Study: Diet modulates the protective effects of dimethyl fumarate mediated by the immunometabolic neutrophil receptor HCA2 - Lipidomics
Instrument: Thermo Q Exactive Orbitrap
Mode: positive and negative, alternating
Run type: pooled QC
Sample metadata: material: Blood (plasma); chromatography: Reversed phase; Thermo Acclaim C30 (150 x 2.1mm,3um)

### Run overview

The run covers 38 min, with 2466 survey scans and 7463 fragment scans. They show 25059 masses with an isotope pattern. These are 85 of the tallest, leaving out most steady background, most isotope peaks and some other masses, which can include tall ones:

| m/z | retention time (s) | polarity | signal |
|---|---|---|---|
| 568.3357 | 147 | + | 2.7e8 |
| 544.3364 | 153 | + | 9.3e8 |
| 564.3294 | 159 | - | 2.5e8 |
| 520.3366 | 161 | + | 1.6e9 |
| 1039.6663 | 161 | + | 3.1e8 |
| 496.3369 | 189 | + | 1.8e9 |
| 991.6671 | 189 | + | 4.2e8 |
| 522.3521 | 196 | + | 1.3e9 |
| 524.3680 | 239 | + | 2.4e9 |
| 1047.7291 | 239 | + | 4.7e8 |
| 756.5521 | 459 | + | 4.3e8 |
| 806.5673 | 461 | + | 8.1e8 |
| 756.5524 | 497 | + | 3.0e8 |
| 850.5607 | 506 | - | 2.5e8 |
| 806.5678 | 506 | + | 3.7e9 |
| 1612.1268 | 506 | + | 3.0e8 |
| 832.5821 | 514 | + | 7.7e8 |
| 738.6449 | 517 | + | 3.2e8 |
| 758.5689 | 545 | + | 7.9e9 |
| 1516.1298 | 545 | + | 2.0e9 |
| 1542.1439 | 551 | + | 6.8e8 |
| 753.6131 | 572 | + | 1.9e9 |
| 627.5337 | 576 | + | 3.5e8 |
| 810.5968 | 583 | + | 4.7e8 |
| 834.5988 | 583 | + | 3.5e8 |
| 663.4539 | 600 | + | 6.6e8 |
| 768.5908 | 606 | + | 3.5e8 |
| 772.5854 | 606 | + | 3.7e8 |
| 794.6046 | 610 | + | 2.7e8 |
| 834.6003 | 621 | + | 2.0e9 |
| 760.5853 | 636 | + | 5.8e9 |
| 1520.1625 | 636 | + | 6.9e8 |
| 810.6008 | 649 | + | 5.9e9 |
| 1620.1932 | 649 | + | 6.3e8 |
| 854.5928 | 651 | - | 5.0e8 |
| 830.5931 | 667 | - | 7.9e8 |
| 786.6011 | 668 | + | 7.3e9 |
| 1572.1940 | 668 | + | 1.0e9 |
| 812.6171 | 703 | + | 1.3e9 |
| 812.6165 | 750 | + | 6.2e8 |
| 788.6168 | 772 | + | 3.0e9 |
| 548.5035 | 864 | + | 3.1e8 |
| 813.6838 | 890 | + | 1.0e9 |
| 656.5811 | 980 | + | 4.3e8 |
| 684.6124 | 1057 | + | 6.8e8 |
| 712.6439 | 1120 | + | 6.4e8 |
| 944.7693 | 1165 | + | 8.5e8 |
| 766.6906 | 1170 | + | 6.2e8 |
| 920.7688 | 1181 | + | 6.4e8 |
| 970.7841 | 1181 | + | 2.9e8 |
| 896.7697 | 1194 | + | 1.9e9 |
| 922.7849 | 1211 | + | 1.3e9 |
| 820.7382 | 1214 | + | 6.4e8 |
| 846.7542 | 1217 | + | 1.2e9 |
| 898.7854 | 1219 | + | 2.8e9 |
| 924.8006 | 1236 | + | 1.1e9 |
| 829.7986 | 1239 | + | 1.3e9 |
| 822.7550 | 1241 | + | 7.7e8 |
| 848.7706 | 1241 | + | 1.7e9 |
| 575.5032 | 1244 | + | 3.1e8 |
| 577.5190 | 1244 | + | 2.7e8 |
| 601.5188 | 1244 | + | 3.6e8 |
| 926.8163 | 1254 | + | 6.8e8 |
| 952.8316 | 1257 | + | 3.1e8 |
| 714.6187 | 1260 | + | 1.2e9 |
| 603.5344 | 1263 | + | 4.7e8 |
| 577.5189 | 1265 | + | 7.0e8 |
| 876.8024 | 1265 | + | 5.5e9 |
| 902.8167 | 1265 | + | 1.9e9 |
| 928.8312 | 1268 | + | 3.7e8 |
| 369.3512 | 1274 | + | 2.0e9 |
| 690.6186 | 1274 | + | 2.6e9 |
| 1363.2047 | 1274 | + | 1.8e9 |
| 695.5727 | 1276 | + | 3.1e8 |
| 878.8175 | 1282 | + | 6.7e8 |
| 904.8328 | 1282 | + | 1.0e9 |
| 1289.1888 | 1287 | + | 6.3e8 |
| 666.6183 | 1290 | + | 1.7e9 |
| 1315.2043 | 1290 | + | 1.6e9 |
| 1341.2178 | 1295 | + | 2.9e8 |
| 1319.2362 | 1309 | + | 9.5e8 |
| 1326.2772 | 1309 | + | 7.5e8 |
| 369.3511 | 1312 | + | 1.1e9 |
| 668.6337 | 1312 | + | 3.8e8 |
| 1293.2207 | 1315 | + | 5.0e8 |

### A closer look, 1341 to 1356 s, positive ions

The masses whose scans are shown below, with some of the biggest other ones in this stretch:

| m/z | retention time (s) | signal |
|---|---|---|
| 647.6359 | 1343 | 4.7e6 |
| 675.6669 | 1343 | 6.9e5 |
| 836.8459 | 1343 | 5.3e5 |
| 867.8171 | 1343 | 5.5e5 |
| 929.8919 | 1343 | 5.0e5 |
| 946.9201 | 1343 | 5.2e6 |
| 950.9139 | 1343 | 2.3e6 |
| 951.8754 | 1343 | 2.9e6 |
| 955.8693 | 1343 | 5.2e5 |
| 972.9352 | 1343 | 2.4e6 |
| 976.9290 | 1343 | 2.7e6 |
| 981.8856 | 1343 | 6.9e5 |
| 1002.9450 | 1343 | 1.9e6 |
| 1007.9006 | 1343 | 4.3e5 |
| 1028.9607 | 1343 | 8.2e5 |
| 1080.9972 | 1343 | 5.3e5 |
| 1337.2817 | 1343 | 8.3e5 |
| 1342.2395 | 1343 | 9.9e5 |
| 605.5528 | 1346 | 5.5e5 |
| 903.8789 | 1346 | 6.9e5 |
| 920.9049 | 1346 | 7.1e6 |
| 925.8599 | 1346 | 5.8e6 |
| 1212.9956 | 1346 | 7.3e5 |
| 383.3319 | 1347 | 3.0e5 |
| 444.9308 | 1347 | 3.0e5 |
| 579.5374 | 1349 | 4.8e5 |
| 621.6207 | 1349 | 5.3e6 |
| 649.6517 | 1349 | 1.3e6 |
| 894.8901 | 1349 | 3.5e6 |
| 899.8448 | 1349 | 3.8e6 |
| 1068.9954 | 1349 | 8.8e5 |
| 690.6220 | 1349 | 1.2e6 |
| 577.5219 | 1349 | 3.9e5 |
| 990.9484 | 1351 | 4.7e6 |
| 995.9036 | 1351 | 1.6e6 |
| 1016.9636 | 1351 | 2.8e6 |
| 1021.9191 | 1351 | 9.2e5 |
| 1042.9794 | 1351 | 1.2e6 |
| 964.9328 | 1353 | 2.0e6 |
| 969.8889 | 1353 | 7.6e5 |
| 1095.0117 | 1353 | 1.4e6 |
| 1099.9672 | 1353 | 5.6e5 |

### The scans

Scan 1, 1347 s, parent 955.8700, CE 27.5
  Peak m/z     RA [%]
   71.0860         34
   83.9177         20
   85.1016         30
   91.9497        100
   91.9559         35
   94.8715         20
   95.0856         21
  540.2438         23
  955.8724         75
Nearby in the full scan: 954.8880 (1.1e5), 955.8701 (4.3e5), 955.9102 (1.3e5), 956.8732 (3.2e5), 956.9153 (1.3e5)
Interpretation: Best ion formula, uncertain: C60H116NaO6+. This ion alone may not settle the call. Much of the strong signal is not assigned to this ion.

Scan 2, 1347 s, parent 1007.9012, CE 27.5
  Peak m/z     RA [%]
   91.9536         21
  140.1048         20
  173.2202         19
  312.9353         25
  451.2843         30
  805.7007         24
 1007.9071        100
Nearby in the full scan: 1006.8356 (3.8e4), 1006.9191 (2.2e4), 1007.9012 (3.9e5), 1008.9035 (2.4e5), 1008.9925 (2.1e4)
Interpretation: Best ion formula, uncertain: C64H120NaO6+. This ion alone may not settle the call.

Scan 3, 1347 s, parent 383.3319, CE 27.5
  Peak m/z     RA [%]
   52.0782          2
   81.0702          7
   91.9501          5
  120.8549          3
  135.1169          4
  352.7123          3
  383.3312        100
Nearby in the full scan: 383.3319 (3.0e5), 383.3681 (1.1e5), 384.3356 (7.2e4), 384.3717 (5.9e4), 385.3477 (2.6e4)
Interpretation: Ion formula C27H43O+; adduct and structure open. This scan alone may not settle the call.

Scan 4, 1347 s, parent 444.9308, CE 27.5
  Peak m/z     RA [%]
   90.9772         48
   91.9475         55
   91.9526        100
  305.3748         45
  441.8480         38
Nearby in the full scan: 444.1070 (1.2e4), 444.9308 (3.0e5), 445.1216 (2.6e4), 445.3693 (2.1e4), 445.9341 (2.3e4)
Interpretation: Likely inorganic or metal-containing ion. (p = 0.65)

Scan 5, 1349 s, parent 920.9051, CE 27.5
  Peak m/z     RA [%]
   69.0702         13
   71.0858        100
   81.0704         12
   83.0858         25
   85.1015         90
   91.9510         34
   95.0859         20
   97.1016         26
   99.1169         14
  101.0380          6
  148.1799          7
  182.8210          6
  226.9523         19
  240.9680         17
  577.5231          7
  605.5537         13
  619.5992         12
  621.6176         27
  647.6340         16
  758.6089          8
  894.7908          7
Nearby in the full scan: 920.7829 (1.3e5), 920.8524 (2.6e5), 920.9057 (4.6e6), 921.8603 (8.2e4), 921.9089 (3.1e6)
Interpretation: Fragments with one fitting formula: 97.1016 C7H13+, 95.0859 C7H11+, 85.1015 C6H13+, 83.0858 C6H11+, 71.0858 C5H11+.

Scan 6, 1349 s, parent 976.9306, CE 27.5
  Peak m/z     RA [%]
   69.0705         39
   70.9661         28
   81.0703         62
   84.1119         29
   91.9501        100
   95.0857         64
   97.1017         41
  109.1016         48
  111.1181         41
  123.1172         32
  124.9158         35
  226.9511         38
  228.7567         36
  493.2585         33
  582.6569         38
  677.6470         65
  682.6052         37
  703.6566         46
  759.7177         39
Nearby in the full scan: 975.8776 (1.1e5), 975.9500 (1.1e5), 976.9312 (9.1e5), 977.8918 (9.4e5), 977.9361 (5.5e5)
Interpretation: Best ion formula, uncertain: C62H122NO6+. This scan alone may not settle the call. (p = 0.70)

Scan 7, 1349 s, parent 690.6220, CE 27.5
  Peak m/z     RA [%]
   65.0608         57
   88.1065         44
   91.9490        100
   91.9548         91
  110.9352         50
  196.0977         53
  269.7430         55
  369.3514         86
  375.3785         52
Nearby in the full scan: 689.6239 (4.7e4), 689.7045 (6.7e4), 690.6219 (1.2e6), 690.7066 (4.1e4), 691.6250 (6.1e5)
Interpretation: Best ion formula, uncertain: C47H80NO2+. This scan alone may not settle the call. Much of the strong signal is not assigned to this ion.

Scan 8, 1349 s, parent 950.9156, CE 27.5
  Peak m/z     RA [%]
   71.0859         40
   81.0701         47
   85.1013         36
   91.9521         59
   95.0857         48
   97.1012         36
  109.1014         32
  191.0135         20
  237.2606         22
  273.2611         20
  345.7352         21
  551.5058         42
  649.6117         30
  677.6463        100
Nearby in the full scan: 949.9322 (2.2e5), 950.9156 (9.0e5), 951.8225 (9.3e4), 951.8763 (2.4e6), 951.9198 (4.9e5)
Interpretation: Fragment formulas: 677.6463 C44H85O4+, 551.5058 C35H67O4+, 95.0857 C7H11+, 81.0701 C6H9+. [M+NH4]+ of TG 57:0, C60H116O6 (rule-based lipid annotation). Only the total of carbons and double bonds is known.

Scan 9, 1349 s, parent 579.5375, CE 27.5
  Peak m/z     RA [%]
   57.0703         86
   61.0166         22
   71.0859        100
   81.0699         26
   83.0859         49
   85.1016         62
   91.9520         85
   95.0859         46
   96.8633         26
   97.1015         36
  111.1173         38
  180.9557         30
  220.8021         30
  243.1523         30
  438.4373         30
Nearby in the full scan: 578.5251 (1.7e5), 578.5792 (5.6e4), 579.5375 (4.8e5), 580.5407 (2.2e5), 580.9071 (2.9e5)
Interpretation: Fragments with one fitting formula: 95.0859 C7H11+, 85.1016 C6H13+, 83.0859 C6H11+, 71.0859 C5H11+, 57.0703 C4H9+.

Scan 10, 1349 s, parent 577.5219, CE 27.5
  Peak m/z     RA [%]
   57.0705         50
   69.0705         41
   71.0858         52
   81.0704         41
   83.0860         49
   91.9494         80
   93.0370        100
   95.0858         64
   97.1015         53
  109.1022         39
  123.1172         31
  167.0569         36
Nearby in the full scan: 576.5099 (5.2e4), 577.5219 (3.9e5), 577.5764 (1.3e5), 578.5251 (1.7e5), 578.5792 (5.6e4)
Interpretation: Best ion formula, uncertain: C37H69O4+. (p = 0.81) Class: Glycerolipids. This scan alone may not settle the call.

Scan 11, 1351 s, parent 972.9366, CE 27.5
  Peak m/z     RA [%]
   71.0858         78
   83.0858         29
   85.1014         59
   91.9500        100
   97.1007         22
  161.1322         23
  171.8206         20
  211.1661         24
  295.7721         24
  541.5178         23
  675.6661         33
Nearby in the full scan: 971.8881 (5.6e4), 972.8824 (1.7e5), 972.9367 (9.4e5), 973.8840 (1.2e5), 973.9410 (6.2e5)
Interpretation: Fragments with one fitting formula: 97.1007 C7H13+, 85.1014 C6H13+, 83.0858 C6H11+, 71.0858 C5H11+.

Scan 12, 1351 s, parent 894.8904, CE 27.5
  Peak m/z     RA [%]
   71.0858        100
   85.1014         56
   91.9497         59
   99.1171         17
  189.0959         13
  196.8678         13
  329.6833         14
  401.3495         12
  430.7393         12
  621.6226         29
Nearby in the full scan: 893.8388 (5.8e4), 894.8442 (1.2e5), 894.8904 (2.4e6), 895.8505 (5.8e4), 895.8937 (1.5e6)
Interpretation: Fragments with one fitting formula: 99.1171 C7H15+, 85.1014 C6H13+, 71.0858 C5H11+.

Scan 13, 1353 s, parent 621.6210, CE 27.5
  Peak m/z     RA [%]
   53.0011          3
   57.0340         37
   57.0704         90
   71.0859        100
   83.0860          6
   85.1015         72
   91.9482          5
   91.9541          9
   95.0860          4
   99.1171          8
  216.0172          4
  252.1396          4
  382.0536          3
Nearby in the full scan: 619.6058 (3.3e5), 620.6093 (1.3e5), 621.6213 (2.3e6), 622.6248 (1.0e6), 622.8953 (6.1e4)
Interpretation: Fragments with one fitting formula: 99.1171 C7H15+, 85.1015 C6H13+, 71.0859 C5H11+, 57.0704 C4H9+, 57.0340 C3H5O+. Tentative formulas, best first: C41H81O3+, score 0.40.

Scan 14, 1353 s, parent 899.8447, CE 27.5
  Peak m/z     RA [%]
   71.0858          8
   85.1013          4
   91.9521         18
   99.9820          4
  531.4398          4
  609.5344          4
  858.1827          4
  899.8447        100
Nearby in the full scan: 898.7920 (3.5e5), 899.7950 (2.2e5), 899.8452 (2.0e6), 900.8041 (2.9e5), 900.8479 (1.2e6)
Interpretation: Fragments with one fitting formula: 85.1013 C6H13+, 71.0858 C5H11+.

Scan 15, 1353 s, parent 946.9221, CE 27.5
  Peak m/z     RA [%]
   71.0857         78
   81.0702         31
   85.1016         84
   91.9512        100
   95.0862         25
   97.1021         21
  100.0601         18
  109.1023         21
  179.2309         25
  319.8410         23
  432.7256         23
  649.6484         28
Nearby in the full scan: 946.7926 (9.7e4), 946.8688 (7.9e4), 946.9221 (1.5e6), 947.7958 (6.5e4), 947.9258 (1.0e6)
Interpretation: Fragments with one fitting formula: 109.1023 C8H13+, 95.0862 C7H11+, 85.1016 C6H13+, 81.0702 C6H9+, 71.0857 C5H11+.

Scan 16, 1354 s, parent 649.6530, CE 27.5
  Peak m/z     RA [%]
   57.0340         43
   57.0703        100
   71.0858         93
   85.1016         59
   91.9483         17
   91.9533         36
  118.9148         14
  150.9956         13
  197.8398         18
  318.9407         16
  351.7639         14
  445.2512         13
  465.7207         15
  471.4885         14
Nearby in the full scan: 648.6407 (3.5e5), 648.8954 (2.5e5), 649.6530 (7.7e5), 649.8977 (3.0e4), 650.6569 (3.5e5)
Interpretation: Fragments with one fitting formula: 85.1016 C6H13+, 71.0858 C5H11+, 57.0703 C4H9+, 57.0340 C3H5O+. Tentative formulas, best first: C43H85O3+, score 0.21.

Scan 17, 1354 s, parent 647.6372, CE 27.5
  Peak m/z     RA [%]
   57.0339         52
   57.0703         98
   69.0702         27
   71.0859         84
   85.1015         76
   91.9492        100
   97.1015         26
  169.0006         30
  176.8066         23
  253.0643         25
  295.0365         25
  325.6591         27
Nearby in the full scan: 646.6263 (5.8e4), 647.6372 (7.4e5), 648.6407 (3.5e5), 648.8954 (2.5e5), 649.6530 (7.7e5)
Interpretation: Fragments with one fitting formula: 85.1015 C6H13+, 71.0859 C5H11+, 69.0702 C5H9+, 57.0703 C4H9+, 57.0339 C3H5O+.

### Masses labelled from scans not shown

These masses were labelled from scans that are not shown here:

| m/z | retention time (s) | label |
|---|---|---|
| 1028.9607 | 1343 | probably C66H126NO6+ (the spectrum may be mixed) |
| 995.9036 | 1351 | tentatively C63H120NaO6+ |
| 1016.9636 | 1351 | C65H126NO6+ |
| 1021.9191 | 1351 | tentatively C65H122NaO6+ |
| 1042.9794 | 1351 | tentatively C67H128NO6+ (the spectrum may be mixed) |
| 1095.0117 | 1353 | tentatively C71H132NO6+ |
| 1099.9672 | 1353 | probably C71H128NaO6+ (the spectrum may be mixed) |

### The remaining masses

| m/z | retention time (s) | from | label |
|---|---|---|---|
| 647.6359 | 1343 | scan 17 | unknown |
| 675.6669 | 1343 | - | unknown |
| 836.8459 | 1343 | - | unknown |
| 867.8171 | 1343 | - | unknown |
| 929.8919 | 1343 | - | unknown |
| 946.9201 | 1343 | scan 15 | unknown |
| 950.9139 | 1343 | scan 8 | TG 57:0, C60H116O6 [M+NH4]+ |
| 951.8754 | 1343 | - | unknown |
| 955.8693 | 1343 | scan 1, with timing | probably [M+Na]+ of the molecule that gives 950.9139 (TG 57:0) |
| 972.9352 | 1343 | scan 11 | unknown |
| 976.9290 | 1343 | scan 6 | tentatively C62H122NO6+ |
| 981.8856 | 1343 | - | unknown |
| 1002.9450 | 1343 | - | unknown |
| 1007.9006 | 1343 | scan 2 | tentatively C64H120NaO6+ |
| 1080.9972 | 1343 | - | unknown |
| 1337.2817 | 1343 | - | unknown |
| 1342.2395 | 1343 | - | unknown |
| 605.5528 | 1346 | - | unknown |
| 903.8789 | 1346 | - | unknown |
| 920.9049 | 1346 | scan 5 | unknown |
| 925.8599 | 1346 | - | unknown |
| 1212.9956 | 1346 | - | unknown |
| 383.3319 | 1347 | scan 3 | probably C27H43O+ |
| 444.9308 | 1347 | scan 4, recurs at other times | probably an inorganic or metal-containing ion (perhaps background, or a peak's tail) |
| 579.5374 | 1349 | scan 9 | unknown |
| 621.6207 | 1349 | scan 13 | unknown |
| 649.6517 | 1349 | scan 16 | unknown |
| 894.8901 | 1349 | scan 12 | unknown |
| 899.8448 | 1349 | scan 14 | unknown |
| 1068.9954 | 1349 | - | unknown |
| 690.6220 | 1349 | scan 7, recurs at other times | tentatively C47H80NO2+ (the spectrum may be mixed) (perhaps background, or a peak's tail) |
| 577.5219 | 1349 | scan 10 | tentatively C37H69O4+ |
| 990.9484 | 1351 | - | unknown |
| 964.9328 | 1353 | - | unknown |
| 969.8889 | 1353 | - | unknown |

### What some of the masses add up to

- At 1343 s, 2 masses probably come from one molecule, TG 57:0 (C60H116O6): 950.9139 [M+NH4]+ and 955.8693 [M+Na]+.